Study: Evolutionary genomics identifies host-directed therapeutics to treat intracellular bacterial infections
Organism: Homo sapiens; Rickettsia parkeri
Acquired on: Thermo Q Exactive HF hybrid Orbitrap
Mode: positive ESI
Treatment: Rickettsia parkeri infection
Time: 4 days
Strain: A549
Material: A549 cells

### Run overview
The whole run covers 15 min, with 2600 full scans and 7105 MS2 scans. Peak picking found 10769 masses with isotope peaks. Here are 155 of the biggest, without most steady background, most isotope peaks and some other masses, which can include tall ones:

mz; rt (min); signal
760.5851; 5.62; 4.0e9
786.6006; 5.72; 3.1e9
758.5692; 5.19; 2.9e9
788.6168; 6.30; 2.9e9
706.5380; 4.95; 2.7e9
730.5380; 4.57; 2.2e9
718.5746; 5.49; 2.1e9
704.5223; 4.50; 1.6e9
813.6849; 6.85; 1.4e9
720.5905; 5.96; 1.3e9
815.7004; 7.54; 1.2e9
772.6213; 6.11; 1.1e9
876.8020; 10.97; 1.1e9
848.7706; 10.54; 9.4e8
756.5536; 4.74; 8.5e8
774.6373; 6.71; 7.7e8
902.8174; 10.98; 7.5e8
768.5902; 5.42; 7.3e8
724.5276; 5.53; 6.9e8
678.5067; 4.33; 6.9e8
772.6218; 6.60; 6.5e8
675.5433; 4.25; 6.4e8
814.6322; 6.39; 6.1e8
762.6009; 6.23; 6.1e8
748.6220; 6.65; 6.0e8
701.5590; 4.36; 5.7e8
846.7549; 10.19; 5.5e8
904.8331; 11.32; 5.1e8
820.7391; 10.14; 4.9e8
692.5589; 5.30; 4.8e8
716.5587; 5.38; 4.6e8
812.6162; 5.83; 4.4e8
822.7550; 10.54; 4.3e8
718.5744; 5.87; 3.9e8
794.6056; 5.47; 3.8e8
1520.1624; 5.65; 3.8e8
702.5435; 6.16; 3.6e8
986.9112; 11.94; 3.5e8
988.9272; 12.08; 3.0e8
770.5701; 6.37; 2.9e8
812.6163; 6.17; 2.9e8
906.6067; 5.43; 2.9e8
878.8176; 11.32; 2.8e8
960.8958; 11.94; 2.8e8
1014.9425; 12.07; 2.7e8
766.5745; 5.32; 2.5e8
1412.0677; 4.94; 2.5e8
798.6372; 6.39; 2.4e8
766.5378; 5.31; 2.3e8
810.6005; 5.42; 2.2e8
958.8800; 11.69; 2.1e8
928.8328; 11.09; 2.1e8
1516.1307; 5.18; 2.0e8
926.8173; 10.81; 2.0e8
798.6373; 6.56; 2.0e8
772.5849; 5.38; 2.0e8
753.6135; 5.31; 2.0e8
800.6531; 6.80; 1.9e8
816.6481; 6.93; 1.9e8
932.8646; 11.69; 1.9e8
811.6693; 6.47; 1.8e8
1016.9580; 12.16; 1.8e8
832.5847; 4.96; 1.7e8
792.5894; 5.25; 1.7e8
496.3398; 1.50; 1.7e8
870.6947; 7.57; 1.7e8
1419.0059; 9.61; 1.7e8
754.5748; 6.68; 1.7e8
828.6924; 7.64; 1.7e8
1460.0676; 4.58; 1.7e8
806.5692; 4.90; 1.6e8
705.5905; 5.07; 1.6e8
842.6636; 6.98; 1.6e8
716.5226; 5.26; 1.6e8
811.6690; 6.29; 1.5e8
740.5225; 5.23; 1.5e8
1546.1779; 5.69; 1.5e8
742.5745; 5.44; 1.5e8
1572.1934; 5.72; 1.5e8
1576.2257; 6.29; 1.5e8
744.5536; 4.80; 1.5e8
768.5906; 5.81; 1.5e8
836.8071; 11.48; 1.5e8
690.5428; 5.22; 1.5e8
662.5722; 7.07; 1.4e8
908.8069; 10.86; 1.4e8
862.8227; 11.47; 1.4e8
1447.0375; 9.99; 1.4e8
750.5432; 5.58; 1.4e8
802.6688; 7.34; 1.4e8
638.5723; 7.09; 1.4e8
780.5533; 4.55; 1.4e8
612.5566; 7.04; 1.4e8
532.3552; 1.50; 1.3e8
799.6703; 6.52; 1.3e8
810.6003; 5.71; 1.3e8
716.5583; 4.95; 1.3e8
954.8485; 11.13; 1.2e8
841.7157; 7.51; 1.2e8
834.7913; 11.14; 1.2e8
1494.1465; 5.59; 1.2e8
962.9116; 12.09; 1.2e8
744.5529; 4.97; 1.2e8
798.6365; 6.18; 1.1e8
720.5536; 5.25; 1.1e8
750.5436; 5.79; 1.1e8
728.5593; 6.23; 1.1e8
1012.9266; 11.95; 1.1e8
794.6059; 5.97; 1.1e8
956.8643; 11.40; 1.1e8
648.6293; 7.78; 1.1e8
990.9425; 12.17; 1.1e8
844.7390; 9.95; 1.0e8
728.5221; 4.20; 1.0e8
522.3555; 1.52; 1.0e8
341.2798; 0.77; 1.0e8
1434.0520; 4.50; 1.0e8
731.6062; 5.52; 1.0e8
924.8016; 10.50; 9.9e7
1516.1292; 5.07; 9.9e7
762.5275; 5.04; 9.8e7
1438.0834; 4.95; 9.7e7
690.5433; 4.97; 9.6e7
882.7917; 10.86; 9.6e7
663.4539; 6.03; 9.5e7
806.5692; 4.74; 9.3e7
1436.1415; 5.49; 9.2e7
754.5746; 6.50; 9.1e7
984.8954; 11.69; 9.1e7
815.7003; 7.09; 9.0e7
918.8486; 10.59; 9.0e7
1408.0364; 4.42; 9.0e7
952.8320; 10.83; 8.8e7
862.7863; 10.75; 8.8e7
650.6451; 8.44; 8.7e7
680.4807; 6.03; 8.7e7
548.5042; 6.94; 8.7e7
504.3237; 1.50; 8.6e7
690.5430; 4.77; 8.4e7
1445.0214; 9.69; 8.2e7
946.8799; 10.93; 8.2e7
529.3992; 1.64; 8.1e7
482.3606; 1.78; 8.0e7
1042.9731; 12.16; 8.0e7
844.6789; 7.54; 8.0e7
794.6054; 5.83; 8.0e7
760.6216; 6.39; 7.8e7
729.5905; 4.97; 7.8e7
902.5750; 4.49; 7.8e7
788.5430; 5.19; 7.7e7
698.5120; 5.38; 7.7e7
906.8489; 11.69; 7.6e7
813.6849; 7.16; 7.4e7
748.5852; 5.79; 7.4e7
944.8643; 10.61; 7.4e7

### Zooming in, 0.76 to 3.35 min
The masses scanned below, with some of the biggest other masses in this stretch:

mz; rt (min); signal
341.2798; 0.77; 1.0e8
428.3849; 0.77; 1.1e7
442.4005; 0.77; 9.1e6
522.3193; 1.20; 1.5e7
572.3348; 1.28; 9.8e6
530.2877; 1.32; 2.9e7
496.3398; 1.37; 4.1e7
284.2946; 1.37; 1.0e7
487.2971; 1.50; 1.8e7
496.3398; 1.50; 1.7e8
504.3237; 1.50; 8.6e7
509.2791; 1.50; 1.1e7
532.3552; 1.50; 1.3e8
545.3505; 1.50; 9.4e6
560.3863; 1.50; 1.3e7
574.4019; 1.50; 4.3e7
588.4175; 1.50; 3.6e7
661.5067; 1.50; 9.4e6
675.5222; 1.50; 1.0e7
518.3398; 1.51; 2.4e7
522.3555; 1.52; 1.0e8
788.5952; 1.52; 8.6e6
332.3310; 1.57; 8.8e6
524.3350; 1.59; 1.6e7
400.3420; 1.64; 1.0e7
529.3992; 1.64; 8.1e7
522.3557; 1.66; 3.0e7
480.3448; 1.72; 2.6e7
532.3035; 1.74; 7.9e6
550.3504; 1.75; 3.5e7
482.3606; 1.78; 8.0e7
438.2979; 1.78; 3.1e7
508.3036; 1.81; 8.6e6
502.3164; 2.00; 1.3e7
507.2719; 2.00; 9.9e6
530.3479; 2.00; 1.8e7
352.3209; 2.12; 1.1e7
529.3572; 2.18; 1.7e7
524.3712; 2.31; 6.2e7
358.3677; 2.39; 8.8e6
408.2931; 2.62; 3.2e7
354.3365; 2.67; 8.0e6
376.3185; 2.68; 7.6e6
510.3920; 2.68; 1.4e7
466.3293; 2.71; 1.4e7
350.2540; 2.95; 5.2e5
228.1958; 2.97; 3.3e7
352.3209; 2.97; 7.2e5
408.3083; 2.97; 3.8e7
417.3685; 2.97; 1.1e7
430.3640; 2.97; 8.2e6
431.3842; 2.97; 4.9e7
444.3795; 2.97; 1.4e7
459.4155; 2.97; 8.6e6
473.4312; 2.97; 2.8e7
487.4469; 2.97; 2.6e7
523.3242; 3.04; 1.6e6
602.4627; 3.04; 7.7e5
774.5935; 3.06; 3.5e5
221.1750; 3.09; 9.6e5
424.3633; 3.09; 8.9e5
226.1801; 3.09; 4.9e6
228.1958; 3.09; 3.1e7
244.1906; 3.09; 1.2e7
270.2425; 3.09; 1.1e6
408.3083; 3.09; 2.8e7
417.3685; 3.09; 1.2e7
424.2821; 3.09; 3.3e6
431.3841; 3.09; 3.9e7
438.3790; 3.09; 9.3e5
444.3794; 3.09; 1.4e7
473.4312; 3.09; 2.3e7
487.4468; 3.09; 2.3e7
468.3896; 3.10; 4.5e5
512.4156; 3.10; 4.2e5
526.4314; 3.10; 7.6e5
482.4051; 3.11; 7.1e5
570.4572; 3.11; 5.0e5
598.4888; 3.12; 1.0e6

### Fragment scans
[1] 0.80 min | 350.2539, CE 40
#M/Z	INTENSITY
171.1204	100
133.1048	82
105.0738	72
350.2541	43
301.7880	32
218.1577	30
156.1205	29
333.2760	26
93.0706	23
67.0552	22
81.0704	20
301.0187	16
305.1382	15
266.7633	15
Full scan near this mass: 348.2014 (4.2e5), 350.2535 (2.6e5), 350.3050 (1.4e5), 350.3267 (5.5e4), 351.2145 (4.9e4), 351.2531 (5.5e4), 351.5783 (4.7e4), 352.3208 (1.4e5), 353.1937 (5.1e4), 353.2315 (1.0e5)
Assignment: Low-mass fragments fit 93.0706 C7H9+, 81.0704 C6H9+.

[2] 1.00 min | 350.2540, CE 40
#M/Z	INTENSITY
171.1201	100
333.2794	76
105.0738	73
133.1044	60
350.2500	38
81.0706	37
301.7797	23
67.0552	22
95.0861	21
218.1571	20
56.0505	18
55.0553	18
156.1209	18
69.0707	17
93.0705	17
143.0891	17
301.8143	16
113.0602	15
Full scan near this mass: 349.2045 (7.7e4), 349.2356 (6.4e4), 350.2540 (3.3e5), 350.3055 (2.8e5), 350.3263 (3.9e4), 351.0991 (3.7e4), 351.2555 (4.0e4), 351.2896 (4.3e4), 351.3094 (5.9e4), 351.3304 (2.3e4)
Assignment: Low-mass fragments fit 113.0602 C6H9O2+, 95.0861 C7H11+, 93.0705 C7H9+, 81.0706 C6H9+, 69.0707 C5H9+.

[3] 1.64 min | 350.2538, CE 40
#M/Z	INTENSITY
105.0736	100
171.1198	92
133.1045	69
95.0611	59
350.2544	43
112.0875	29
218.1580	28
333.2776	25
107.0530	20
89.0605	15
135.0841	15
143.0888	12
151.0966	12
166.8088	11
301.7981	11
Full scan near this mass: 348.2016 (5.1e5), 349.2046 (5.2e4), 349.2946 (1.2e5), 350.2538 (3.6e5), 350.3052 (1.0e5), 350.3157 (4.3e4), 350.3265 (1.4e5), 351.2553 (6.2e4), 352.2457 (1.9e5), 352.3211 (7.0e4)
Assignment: Low-mass fragments fit 112.0875 C5H10N3+, 95.0611 C5H7N2+, 89.0605 C4H9O2+.

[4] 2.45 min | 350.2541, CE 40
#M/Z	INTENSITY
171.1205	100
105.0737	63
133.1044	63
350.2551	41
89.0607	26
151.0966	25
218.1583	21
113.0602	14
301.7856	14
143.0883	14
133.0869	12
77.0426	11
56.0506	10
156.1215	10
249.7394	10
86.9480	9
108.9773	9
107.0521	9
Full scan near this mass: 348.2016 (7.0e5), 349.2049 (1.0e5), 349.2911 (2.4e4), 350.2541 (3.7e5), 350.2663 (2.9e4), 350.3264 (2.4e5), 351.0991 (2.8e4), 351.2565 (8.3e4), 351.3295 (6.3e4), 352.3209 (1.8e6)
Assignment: Low-mass fragments fit 133.0869 C6H13O3+, 113.0602 C6H9O2+, 89.0607 C4H9O2+.

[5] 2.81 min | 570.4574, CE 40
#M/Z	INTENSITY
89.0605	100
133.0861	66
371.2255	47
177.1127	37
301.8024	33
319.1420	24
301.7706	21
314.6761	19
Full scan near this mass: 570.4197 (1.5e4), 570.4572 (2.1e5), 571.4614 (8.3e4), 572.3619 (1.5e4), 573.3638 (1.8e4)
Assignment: Ion formula probably C29H64NO9+. This spectrum alone may not be enough to confirm it.
Assigned peaks:
- 89.0605 = C4H9O2+
- 133.0861 = C6H13O3+
- 177.1127 = C8H17O4+

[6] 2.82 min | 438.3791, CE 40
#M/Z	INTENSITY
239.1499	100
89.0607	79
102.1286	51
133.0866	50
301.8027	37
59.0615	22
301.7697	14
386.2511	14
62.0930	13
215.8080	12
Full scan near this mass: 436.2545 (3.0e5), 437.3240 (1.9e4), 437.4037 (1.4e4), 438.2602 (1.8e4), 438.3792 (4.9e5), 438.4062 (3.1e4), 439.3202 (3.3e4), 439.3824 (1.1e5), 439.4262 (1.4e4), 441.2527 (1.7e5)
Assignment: Ion formula probably C23H52NO6+.
Assigned peaks:
- 239.1499 = C10H23O6+

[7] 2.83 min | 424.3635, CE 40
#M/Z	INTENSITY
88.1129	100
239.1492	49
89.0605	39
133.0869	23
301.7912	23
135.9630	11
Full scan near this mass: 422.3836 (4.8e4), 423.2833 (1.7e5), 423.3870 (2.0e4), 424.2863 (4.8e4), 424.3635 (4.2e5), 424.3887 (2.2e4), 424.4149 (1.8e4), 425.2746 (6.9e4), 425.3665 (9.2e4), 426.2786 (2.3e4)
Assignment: Ion formula probably C22H50NO6+. Class: Organooxygen compounds. A better scan would help confirm this.

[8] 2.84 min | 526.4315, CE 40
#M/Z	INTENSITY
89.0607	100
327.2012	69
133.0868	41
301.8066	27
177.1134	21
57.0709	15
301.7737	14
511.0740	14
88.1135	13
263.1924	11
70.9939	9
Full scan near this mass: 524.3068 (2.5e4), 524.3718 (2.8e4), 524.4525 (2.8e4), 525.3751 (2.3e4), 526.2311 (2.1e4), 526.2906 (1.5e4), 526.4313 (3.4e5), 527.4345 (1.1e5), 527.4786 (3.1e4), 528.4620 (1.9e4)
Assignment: Ion formula probably C27H60NO8+. A better scan would help confirm this.
Assigned peaks:
- 57.0709 = C4H9+

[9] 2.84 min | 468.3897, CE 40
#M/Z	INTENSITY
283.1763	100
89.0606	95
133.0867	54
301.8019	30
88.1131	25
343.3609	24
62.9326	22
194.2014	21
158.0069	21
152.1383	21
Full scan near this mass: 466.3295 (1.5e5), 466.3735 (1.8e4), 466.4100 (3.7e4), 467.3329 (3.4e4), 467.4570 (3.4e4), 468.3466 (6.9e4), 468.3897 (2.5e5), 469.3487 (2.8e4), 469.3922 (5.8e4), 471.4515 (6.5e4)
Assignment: Ion formula probably C24H54NO7+.
Assigned peaks:
- 283.1763 = C12H27O7+

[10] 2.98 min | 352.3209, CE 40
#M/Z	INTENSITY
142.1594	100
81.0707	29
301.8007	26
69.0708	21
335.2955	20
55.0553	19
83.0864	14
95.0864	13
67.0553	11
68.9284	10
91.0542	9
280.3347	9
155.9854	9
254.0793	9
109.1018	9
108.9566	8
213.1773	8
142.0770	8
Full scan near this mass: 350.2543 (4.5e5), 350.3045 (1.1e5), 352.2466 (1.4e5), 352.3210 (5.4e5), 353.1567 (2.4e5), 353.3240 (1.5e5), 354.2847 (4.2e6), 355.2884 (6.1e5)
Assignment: Ion formula probably C22H42NO2+.
Assigned peaks:
- 55.0553 = C4H7+
- 67.0553 = C5H7+
- 69.0708 = C5H9+
- 81.0707 = C6H9+
- 83.0864 = C6H11+
- 91.0542 = C7H7+
- 95.0864 = C7H11+
- 109.1018 = C8H13+
- 142.1594 = C9H20N+
- 335.2955 = C22H39O2+ loss of NH3

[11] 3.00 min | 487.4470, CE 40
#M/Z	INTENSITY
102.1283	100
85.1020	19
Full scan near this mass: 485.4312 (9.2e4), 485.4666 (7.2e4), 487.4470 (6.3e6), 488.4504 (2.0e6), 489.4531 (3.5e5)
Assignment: Level 4: C28H59N2O4+.
Assigned peaks:
- 85.1020 = C6H13+
- 102.1283 = C6H16N+

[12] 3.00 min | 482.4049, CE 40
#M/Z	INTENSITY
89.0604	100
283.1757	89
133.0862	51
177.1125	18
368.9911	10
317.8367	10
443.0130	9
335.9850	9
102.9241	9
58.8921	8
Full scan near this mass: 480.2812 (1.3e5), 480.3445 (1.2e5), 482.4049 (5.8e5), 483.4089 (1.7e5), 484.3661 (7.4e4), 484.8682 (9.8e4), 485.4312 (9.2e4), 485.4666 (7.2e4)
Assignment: Likely formula C25H52O7 ([M+NH4]+, ion C25H56NO7+).
Ranked candidates for C25H52O7 [M+NH4]+:
- CCCCCCCCCCCCCOCCOCCOCCOCCOCCOCCO 0.28
- CCCCCCCCCCCC(C)OCCOCCOCCOCCOCCOCCO (in silico) 0.06
- not listed 0.66

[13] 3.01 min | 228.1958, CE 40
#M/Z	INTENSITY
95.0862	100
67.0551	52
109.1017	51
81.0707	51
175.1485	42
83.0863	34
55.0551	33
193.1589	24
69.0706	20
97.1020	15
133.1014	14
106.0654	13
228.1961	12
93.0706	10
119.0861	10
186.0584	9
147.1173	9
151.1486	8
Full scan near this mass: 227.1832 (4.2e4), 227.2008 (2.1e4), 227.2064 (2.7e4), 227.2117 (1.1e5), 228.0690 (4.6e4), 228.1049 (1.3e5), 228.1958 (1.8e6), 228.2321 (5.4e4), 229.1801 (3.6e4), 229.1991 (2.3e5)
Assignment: The ion is C13H26NO2+.
Assigned peaks:
- 55.0551 = C4H7+
- 67.0551 = C5H7+
- 69.0706 = C5H9+
- 81.0707 = C6H9+
- 83.0863 = C6H11+
- 93.0706 = C7H9+
- 95.0862 = C7H11+
- 97.1020 = C7H13+
- 106.0654 = C7H8N+
- 109.1017 = C8H13+
- 119.0861 = C9H11+
- 133.1014 = C10H13+
- 147.1173 = C11H15+
- 151.1486 = C11H19+ loss of C2H7NO2
- 175.1485 = C13H19+ loss of 2 H2O + NH3
- 193.1589 = C13H21O+ loss of H2O + NH3
- 228.1961 = C13H26NO2+ precursor

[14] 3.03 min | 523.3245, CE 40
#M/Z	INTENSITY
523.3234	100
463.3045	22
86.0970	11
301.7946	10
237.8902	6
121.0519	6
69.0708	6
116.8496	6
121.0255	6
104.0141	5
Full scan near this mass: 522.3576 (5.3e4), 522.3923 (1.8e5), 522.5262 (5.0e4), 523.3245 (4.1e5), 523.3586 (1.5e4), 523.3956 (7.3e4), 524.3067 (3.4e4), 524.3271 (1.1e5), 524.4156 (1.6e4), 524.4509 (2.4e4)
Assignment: Low-mass fragments fit 121.0519 C5H5N4+, 86.0970 C5H12N+, 69.0708 C5H9+.

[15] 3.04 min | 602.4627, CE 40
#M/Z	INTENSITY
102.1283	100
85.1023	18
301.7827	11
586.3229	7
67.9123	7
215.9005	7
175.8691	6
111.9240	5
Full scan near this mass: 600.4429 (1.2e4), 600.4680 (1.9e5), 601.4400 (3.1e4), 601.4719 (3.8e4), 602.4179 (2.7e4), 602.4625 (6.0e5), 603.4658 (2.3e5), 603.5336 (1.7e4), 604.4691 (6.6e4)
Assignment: Formula candidates: C33H64NO8+, score 0.14. Low-mass fragments fit 102.1283 C6H16N+.

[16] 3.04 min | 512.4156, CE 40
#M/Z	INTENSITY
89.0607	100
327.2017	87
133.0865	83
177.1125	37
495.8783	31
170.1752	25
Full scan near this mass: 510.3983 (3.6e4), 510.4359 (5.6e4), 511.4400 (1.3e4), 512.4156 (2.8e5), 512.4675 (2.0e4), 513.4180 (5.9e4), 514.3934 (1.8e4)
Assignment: Likely formula C26H54O8 ([M+NH4]+, ion C26H58NO8+). Class: Organooxygen compounds.
Assigned peaks:
- 89.0607 = C4H9O2+
- 133.0865 = C6H13O3+
- 177.1125 = C8H17O4+

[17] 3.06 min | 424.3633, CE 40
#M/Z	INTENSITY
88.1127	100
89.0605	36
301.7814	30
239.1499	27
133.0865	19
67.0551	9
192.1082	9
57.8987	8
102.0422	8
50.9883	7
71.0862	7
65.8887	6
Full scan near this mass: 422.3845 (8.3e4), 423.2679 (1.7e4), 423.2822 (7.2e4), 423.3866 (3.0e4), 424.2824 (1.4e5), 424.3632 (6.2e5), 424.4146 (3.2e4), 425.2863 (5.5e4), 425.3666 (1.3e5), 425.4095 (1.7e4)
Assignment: The ion is C22H50NO6+. Class: Organooxygen compounds.
Assigned peaks:
- 67.0551 = C5H7+
- 71.0862 = C5H11+
- 239.1499 = C10H23O6+

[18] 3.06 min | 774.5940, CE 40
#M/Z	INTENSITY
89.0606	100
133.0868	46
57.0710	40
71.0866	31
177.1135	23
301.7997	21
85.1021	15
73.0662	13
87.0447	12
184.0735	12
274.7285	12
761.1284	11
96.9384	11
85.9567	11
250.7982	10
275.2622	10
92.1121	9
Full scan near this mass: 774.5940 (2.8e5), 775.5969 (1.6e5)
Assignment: Tentatively CCCCCCCCCCCCCCCOCCOCCOCCOCCOCCOCCOCCOCCOCCOCCOCCOCCO or a related isomer (C39H80O13, [M+NH4]+). Class: Organooxygen compounds.
Assigned peaks:
- 57.0710 = C4H9+
- 71.0866 = C5H11+
- 73.0662 = C4H9O+
- 85.1021 = C6H13+
- 87.0447 = C4H7O2+
- 89.0606 = C4H9O2+
- 133.0868 = C6H13O3+
- 177.1135 = C8H17O4+
- 275.2622 = C19H33N+•

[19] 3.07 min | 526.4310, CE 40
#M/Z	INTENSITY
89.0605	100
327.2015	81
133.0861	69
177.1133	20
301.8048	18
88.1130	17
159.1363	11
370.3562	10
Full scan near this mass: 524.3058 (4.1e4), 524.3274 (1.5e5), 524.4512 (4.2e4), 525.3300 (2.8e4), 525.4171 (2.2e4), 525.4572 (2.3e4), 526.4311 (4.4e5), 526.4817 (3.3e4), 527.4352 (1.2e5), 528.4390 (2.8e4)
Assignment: Likely formula C27H56O8 ([M+NH4]+, ion C27H60NO8+). Class: Organooxygen compounds.
Ranked candidates for C27H56O8 [M+NH4]+:
- CCCCCCCCCCCCCOCCOCCOCCOCCOCCOCCOCCO 0.19
- CCCCCCCCCCCC(C)OCCOCCOCCOCCOCCOCCOCCO (in silico) 0.10
- not listed 0.71

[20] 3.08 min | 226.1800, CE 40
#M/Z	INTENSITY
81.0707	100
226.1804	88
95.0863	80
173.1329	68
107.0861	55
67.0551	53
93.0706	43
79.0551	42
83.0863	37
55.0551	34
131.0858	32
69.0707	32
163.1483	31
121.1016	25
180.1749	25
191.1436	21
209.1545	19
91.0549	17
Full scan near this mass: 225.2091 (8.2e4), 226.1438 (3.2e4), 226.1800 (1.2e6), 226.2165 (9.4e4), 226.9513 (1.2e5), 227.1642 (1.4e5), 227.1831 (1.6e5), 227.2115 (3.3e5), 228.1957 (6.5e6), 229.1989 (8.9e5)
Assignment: Level 3: related to the [M+H-H2O]+ ion of Brassylic acid, O=C(O)CCCCCCCCCCCC(=O)O, with +HN -O (-0.9840 Da). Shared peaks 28, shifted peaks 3. That gives C13H24NO2+. The formula is firmer than the structure.
Assigned peaks:
- 79.0551 = C6H7+
- 81.0707 = C6H9+
- 83.0863 = C6H11+
- 91.0549 = C7H7+
- 93.0706 = C7H9+
- 95.0863 = C7H11+
- 107.0861 = C8H11+
- 121.1016 = C9H13+
- 131.0858 = C10H11+
- 163.1483 = C12H19+ loss of CH5NO2
- 173.1329 = C13H17+ loss of 2 H2O + NH3
- 180.1749 = C12H22N+ loss of CH2O2
- 191.1436 = C13H19O+ loss of H2O + NH3
- 209.1545 = C13H21O2+ loss of NH3
- 226.1804 = C13H24NO2+ precursor

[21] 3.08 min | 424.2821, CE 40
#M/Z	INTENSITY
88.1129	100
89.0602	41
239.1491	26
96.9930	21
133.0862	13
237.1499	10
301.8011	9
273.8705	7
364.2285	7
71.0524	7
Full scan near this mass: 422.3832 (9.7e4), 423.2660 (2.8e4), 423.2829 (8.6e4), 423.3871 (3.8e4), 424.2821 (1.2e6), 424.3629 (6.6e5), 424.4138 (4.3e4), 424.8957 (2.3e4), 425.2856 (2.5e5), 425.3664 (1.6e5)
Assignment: Ion formula probably C22H43KNO4+. This ion alone may not settle the call.
Assigned peaks:
- 88.1129 = C5H14N+
- 96.9930 = C4HO3+

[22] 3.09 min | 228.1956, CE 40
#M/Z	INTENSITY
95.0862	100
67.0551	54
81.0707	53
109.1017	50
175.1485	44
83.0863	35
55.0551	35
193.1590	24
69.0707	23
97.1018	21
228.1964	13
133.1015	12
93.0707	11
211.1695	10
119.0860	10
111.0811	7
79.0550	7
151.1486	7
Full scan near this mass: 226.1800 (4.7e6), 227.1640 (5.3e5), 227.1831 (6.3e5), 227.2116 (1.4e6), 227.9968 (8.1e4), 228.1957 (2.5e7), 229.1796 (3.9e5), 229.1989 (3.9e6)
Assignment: The ion is C13H26NO2+.
Assigned peaks:
- 55.0551 = C4H7+
- 67.0551 = C5H7+
- 69.0707 = C5H9+
- 79.0550 = C6H7+
- 81.0707 = C6H9+
- 83.0863 = C6H11+
- 93.0707 = C7H9+
- 95.0862 = C7H11+
- 97.1018 = C7H13+
- 109.1017 = C8H13+
- 111.0811 = C7H11O+
- 119.0860 = C9H11+
- 133.1015 = C10H13+
- 151.1486 = C11H19+ loss of C2H7NO2
- 175.1485 = C13H19+ loss of 2 H2O + NH3
- 193.1590 = C13H21O+ loss of H2O + NH3
- 228.1964 = C13H26NO2+ precursor

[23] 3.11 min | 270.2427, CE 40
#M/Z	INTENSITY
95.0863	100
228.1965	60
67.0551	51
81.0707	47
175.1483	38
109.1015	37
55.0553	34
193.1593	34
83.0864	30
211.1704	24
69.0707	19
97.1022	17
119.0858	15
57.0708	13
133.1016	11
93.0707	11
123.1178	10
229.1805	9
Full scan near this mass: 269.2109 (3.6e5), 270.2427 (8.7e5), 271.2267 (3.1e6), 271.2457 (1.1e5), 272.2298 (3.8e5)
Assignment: The ion is C16H32NO2+.
Assigned peaks:
- 55.0553 = C4H7+
- 57.0708 = C4H9+
- 67.0551 = C5H7+
- 69.0707 = C5H9+
- 81.0707 = C6H9+
- 83.0864 = C6H11+
- 93.0707 = C7H9+
- 95.0863 = C7H11+
- 97.1022 = C7H13+
- 109.1015 = C8H13+
- 119.0858 = C9H11+
- 123.1178 = C9H15+
- 133.1016 = C10H13+
- 175.1483 = C13H19+
- 193.1593 = C13H21O+
- 211.1704 = C13H23O2+ loss of C3H9N
- 228.1965 = C13H26NO2+ loss of C3H6

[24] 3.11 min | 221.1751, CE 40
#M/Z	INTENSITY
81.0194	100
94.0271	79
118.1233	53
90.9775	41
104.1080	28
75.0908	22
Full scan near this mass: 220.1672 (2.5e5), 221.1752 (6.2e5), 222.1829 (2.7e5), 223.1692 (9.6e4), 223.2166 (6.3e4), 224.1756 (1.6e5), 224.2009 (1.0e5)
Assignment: No confident match or formula.

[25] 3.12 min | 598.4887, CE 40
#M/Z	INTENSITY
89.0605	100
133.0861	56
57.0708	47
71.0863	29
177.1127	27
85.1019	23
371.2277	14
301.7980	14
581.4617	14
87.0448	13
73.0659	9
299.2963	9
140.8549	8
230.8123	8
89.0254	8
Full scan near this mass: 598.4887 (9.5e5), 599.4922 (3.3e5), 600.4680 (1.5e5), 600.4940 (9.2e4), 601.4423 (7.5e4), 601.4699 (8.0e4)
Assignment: Tentatively CCCCCCCCCCCCCCCOCCOCCOCCOCCOCCOCCOCCOCCO or a related isomer (C31H64O9, [M+NH4]+).
Assigned peaks:
- 57.0708 = C4H9+
- 71.0863 = C5H11+
- 73.0659 = C4H9O+
- 85.1019 = C6H13+
- 87.0448 = C4H7O2+
- 299.2963 = C19H39O2+

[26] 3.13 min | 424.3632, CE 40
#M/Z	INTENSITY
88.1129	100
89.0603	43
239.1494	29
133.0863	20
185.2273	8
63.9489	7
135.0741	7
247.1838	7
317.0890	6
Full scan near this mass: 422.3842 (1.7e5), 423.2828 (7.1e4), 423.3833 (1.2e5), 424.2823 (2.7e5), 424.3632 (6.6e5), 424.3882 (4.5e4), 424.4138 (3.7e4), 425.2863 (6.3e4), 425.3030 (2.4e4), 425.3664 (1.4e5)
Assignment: The ion is C22H50NO6+. Class: Organooxygen compounds.
Assigned peaks:
- 185.2273 = C13H29+

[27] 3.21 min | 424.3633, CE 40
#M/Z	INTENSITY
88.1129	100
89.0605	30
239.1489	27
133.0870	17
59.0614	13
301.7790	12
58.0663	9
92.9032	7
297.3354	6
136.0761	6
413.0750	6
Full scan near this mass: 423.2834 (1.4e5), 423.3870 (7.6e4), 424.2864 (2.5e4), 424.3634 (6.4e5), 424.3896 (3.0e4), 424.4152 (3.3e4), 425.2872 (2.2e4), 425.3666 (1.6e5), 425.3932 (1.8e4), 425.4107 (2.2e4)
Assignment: Ion formula probably C22H50NO6+. Class: Organooxygen compounds. A better scan would help confirm this.

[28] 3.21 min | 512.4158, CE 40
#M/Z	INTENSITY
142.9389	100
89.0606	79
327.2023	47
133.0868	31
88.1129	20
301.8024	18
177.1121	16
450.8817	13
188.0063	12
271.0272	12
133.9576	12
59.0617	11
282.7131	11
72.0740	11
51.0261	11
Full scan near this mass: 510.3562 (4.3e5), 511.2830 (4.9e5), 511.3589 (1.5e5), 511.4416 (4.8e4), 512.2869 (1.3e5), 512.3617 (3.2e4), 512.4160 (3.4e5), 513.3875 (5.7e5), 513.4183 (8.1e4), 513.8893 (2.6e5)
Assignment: Likely formula C26H54O8 ([M+NH4]+, ion C26H58NO8+).

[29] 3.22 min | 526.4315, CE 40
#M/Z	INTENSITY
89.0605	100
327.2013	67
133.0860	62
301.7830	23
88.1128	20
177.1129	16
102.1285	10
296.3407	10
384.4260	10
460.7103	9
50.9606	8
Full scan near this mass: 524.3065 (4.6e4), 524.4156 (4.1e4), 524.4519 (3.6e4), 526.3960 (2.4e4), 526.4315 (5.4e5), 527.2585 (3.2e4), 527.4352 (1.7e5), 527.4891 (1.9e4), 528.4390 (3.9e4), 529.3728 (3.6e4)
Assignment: The ion is C27H60NO8+.

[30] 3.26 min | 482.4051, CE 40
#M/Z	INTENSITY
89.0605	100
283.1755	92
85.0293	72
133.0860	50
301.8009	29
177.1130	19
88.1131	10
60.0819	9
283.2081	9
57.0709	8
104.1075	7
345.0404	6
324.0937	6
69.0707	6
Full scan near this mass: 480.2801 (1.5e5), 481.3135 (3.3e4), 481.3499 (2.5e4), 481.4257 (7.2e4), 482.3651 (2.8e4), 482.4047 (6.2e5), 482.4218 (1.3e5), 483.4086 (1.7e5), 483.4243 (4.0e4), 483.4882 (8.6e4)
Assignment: Likely formula C25H52O7 ([M+NH4]+, ion C25H56NO7+).
Ranked candidates for C25H52O7 [M+NH4]+:
- CCCCCCCCCCCCCOCCOCCOCCOCCOCCOCCO 0.28
- CCCCCCCCCCCC(C)OCCOCCOCCOCCOCCOCCO (in silico) 0.06
- not listed 0.66
Assigned peaks:
- 57.0709 = C4H9+
- 69.0707 = C5H9+
- 85.0293 = C4H5O2+

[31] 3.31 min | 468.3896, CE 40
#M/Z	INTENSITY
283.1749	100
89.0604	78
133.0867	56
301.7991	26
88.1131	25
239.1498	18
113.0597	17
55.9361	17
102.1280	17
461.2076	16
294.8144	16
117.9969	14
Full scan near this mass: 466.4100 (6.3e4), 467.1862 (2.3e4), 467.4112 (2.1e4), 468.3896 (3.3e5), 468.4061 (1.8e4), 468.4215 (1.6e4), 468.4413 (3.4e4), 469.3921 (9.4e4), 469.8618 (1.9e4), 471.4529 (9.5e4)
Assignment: Ion formula probably C24H54NO7+. A better scan would help confirm this.
Assigned peaks:
- 113.0597 = C6H9O2+
- 239.1498 = C10H23O6+

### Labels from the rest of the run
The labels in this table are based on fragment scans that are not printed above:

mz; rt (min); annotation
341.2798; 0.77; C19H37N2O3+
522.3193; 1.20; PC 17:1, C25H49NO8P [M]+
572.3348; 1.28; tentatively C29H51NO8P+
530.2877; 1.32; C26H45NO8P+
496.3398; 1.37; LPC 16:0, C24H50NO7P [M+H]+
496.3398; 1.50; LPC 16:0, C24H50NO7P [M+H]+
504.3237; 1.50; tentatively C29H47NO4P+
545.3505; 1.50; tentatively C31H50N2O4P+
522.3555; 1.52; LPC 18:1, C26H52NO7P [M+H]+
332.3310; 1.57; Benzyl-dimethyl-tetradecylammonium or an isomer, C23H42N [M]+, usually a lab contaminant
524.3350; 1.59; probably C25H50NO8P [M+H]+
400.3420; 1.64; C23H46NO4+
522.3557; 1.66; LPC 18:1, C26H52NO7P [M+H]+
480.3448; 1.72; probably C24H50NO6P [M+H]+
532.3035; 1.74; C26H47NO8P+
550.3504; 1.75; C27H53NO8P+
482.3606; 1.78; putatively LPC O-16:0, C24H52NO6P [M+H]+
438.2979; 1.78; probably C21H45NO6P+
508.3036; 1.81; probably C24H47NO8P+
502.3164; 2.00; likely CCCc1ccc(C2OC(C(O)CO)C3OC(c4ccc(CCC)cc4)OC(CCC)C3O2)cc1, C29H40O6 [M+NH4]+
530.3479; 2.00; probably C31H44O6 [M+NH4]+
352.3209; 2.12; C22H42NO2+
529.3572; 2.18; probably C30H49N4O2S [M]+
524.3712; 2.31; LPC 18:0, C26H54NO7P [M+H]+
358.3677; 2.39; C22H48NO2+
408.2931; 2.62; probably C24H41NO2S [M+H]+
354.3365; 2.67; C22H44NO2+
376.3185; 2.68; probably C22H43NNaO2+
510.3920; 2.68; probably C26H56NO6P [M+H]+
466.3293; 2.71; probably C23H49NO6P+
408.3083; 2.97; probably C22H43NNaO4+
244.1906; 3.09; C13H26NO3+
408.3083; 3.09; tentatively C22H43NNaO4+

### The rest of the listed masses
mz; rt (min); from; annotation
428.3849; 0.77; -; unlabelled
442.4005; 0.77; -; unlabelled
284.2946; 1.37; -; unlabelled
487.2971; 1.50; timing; probably [M+H]+ of the molecule that gives 504.3237 (tentatively C29H43O4P)
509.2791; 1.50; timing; probably [M+Na]+ of the molecule that gives 504.3237 (tentatively C29H43O4P)
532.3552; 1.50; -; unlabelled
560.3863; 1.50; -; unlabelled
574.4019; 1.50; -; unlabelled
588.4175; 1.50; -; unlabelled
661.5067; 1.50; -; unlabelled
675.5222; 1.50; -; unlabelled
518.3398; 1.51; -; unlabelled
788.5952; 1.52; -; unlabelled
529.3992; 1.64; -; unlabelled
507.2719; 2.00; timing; probably [M+Na]+ of the molecule that gives 502.3164 (C29H40O6)
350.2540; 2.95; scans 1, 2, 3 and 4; unlabelled
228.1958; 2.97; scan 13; C13H26NO2+
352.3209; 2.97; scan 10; tentatively C22H42NO2+
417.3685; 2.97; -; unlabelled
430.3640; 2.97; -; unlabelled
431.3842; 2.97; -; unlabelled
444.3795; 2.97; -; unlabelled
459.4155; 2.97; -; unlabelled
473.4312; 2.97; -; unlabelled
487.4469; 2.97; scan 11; C28H59N2O4+
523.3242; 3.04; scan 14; unlabelled
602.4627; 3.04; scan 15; unlabelled
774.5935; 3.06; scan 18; tentatively CCCCCCCCCCCCCCCOCCOCCOCCOCCOCCOCCOCCOCCOCCOCCOCCOCCO or an isomer, C39H80O13 [M+NH4]+, usually a lab contaminant
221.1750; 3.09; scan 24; unlabelled
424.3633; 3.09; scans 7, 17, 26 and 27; tentatively C22H50NO6+
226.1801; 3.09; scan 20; C13H24NO2+
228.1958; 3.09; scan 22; C13H26NO2+
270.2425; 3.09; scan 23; C16H32NO2+
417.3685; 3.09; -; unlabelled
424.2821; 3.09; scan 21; tentatively C22H43KNO4+
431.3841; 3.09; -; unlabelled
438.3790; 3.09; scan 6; tentatively C23H52NO6+
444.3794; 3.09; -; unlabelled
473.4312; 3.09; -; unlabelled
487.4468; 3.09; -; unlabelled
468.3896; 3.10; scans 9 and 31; tentatively C24H54NO7+
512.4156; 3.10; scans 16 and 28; probably C26H54O8 [M+NH4]+
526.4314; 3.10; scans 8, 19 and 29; probably C27H56O8 [M+NH4]+
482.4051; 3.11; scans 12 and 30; probably C25H52O7 [M+NH4]+
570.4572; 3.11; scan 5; tentatively C29H64NO9+
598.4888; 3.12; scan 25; tentatively CCCCCCCCCCCCCCCOCCOCCOCCOCCOCCOCCOCCOCCO or an isomer, C31H64O9 [M+NH4]+, usually a lab contaminant

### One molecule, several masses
- At 1.50 min, 3 masses probably come from one molecule, C29H43O4P: 504.3237 [M+NH4]+, 487.2971 [M+H]+ and 509.2791 [M+Na]+.
- At 2.00 min, 2 masses probably come from one molecule, likely CCCc1ccc(C2OC(C(O)CO)C3OC(c4ccc(CCC)cc4)OC(CCC)C3O2)cc1 (C29H40O6): 502.3164 [M+NH4]+ and 507.2719 [M+Na]+.